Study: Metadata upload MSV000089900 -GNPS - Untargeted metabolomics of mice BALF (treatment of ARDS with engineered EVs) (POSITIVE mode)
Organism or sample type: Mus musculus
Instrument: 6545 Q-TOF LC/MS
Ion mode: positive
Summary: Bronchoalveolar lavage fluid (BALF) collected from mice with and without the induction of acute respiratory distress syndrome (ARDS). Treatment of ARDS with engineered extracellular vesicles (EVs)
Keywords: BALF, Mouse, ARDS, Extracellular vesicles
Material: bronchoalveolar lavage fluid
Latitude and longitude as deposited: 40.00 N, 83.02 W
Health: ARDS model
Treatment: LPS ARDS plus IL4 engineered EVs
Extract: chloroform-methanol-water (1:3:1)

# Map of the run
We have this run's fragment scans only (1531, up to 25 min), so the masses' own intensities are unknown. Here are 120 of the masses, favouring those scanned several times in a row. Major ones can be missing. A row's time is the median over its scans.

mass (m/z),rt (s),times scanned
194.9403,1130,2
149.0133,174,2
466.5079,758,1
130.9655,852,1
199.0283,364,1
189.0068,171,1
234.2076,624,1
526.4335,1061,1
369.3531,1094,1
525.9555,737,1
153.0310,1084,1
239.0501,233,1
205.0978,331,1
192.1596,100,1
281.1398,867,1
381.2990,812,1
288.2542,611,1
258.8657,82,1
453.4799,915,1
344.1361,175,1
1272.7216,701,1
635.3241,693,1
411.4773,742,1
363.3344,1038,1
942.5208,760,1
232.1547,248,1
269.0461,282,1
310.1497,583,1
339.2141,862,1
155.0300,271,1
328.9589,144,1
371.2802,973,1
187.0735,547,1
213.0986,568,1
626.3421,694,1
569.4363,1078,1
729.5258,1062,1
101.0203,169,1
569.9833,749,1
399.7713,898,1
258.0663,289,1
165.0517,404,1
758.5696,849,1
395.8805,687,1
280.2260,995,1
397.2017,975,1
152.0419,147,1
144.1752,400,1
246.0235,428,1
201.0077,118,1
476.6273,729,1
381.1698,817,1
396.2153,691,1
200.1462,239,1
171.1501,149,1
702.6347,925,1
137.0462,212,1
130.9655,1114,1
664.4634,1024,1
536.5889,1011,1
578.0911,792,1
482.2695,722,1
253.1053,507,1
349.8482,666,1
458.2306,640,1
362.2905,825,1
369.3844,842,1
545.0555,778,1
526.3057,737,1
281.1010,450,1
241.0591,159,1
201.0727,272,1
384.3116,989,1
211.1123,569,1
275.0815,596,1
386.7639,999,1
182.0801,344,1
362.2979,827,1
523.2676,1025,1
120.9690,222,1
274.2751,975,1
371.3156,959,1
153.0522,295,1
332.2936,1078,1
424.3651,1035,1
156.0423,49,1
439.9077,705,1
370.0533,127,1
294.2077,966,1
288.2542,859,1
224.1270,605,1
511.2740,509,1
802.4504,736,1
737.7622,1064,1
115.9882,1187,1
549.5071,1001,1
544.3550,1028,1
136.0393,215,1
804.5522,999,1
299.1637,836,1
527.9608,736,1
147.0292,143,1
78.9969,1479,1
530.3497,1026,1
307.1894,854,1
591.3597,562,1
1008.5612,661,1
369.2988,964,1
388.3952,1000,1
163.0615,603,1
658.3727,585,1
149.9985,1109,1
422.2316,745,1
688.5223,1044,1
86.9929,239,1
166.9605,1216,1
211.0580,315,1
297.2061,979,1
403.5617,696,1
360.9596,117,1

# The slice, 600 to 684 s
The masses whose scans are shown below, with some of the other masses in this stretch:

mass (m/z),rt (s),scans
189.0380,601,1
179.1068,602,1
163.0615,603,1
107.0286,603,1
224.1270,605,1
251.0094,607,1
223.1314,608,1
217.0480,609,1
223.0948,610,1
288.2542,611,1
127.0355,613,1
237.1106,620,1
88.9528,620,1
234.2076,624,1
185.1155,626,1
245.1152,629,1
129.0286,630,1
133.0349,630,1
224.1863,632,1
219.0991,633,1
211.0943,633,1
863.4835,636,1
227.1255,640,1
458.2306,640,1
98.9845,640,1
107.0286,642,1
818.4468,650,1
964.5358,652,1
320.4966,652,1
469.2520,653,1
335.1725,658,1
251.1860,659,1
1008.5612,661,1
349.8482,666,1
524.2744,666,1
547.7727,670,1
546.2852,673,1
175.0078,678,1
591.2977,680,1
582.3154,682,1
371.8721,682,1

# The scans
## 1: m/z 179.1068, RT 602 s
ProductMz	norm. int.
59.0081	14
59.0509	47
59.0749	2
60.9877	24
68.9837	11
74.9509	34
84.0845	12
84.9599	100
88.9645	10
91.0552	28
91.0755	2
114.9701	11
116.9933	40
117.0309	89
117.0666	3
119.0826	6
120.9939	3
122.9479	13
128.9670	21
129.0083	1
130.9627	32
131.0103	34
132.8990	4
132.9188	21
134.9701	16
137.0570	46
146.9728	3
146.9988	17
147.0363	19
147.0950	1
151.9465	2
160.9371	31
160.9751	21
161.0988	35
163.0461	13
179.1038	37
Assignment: Ion C11H15O2+, likely [M+H]+ of C11H14O2; structure open. Much of the strong signal is not assigned to this ion.

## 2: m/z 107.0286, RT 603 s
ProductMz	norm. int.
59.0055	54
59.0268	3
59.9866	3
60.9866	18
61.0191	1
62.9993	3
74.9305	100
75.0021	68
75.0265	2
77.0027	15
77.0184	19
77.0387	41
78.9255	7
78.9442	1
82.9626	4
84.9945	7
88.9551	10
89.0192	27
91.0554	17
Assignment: Neutral losses: CH2O to 77.0184, CH4O to 75.0021, C2H6O to 60.9866.

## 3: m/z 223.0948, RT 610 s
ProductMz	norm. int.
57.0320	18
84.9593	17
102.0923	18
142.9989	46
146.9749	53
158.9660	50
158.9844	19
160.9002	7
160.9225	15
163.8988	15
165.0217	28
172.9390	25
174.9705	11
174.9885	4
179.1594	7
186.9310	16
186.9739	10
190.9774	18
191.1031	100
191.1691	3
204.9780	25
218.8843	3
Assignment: Tentative composition C10H16NaO4+. A better scan would help confirm this. Much of the strong signal is not assigned to this ion.

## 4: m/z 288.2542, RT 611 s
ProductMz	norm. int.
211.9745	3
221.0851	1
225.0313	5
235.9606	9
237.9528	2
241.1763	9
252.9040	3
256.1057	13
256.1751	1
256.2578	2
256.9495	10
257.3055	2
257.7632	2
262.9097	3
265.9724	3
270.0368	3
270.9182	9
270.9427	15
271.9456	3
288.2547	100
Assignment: Tentative composition C16H34NO3+.

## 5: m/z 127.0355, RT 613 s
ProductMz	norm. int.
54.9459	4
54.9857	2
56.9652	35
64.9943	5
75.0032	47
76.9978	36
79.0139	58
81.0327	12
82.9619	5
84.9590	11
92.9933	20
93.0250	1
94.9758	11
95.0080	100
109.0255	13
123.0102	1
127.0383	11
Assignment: Probably not a sample metabolite as such: magnesium adduct ion, MgC3H7N2O2+. Confidence 0.71.

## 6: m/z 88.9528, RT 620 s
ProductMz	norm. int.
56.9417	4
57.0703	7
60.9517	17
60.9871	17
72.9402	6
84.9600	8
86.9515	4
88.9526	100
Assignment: Likely inorganic or metal-containing ion. A better scan would help confirm this. Confidence 0.72.

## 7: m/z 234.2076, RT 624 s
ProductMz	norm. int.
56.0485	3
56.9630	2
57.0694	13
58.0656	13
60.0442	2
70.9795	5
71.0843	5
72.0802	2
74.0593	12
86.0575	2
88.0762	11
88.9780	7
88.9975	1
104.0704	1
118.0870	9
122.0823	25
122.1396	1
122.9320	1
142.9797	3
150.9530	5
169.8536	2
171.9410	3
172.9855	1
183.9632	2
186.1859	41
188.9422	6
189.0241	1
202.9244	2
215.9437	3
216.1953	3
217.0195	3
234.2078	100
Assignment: Tentatively N,N-bis(2-hydroxyethyl)octan-1-amine oxide, CCCCCCCC[N+]([O-])(CCO)CCO (C12H27NO3, [M+H]+). Confidence 0.50. Likely class: Organonitrogen compounds.
Assigned peaks: 234.2078 precursor; 216.1953 C12H26NO2+; 186.1859 C11H24NO+; 122.0823 C4H12NO3+; 118.0870 C5H12NO2+; 88.0762 C4H10NO+; 74.0593 C3H8NO+; 72.0802 C4H10N+; 60.0442 C2H6NO+; 58.0656 C3H8N+; 57.0694 C4H9+; 56.0485 C3H6N+
Candidates for C12H27NO3 [M+H]+, with the chance of each: N,N-bis(2-hydroxyethyl)octan-1-amine oxide, CCCCCCCC[N+]([O-])(CCO)CCO (0.50); CCCCC(CC)C[N+]([O-])(CCO)CCO (in silico) (0.03); other (0.47)

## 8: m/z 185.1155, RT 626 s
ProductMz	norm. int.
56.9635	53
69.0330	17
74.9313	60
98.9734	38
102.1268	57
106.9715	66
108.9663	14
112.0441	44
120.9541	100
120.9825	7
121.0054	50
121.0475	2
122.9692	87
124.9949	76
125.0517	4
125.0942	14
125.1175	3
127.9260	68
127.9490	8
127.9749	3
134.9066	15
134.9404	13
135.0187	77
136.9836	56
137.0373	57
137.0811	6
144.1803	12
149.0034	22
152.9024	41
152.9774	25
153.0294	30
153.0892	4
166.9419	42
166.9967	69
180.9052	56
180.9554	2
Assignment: Neutral losses: C2H4O2 to 125.0942.

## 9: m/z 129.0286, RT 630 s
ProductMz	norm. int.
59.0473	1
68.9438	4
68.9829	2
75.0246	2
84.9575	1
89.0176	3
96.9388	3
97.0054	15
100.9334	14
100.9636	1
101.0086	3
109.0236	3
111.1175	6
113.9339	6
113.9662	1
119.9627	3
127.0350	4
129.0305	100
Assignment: Likely inorganic or metal-containing ion. A better scan would help confirm this. Confidence 0.78.

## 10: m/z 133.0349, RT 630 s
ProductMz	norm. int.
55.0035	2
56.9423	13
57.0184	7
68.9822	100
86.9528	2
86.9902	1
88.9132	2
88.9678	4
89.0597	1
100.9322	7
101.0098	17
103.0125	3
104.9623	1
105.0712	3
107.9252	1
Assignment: Probably not a sample metabolite as such: magnesium adduct ion, MgC3H9O4+. Confidence 0.74.

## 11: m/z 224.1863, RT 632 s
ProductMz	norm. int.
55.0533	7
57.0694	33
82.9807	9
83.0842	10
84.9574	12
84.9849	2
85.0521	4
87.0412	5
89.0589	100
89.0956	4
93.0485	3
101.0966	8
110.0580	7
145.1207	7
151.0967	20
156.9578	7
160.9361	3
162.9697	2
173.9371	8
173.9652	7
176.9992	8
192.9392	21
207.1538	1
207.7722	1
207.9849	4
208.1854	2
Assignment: Tentatively Triethylene glycol monobutyl ether, CCCCOCCOCCOCCO (C10H22O4, [M+NH4]+). Confidence 0.56.
Assigned peaks: 151.0967 C6H15O4+; 101.0966 C6H13O+; 89.0956 C5H13O+; 89.0589 C4H9O2+; 57.0694 C4H9+; 55.0533 C4H7+
Candidates for C10H22O4 [M+NH4]+, with the chance of each: Triethylene glycol monobutyl ether, CCCCOCCOCCOCCO (0.56); other (0.44)

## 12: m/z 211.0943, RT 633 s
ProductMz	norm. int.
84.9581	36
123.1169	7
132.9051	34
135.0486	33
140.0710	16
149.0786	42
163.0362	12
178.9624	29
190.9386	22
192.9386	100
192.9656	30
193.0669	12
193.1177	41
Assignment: The ion is C9H16NaO4+. Another ion of the same compound would help confirm this. Much of the strong signal is not assigned to this ion.

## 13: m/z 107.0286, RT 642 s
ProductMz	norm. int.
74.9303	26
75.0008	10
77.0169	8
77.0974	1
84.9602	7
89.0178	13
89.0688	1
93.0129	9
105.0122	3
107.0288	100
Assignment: Neutral losses: H2O to 89.0178, CH2O to 77.0169.

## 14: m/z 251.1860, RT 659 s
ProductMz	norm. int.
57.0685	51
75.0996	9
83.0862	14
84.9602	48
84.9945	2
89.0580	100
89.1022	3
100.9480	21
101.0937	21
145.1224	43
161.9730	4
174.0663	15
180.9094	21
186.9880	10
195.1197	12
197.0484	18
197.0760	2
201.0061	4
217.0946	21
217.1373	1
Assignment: Ion C12H27O5+, likely [M+H]+ of C12H26O5; structure open. Much of the strong signal is not assigned to this ion.

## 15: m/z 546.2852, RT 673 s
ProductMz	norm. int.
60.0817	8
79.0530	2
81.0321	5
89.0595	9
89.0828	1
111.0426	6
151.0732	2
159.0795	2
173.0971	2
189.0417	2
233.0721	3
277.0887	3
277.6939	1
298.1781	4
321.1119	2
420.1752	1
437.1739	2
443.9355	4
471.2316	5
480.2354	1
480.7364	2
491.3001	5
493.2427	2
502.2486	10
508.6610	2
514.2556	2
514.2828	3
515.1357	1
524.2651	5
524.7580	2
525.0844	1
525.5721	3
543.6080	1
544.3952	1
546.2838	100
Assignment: Neutral losses: CH4O to 514.2556.

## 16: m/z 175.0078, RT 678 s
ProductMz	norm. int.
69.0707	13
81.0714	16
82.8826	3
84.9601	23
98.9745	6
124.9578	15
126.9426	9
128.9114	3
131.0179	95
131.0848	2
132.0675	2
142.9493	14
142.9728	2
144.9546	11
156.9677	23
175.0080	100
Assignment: Neutral losses: CO2 to 131.0179.

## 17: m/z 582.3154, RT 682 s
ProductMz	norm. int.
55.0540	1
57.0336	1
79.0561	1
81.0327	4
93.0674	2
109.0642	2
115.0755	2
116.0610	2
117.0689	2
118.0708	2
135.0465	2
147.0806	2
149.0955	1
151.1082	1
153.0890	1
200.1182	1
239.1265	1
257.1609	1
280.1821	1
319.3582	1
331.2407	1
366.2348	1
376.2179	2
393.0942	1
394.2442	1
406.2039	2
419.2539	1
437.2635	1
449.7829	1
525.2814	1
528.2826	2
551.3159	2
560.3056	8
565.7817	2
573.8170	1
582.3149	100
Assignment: Neutral losses: 3 H2O to 528.2826.

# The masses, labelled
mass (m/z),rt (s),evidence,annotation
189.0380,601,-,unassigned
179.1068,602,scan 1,probably C11H14O2 [M+H]+ (the spectrum may be mixed)
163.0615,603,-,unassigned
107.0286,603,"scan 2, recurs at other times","unassigned (perhaps background, or a peak's tail)"
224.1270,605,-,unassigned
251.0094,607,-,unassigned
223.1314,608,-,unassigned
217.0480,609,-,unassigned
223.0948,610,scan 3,tentatively C10H16NaO4+ (the spectrum may be mixed)
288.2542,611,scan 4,tentatively C16H34NO3+
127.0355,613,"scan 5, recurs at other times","probably a magnesium adduct ion (perhaps background, or a peak's tail)"
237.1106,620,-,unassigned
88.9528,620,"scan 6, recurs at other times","probably an inorganic or metal-containing ion (perhaps background, or a peak's tail)"
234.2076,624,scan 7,"tentatively N,N-bis(2-hydroxyethyl)octan-1-amine oxide, C12H27NO3 [M+H]+, usually a lab contaminant"
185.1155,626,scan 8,unassigned
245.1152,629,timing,"probably [M+K]+ of the molecule that gives 224.1863 (tentatively Triethylene glycol monobutyl ether), usually a lab contaminant"
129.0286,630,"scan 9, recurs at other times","probably an inorganic or metal-containing ion (perhaps background, or a peak's tail)"
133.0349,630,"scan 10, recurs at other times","probably a magnesium adduct ion (perhaps background, or a peak's tail)"
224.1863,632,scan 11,"tentatively Triethylene glycol monobutyl ether, C10H22O4 [M+NH4]+, usually a lab contaminant"
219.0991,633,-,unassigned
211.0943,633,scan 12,probably C9H16NaO4+ (the spectrum may be mixed)
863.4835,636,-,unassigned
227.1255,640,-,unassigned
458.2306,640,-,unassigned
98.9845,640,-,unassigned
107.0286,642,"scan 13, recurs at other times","unassigned (perhaps background, or a peak's tail)"
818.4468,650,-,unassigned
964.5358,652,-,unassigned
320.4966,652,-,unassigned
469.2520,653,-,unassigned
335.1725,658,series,"probably a PEG-type polymer or detergent, in a series 44.026 Da apart in neutral mass"
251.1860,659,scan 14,probably C12H26O5 [M+H]+ (the spectrum may be mixed)
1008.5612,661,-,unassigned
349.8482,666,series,"probably a PEG-type polymer or detergent, in a series 44.026 Da apart in neutral mass"
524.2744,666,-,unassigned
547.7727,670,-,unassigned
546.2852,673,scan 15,unassigned
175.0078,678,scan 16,unassigned
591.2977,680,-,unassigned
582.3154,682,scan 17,unassigned
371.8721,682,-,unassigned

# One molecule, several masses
- At 632 s, 2 masses probably come from one molecule, tentatively Triethylene glycol monobutyl ether (C10H22O4), usually a lab contaminant: 224.1863 [M+NH4]+ and 245.1152 [M+K]+.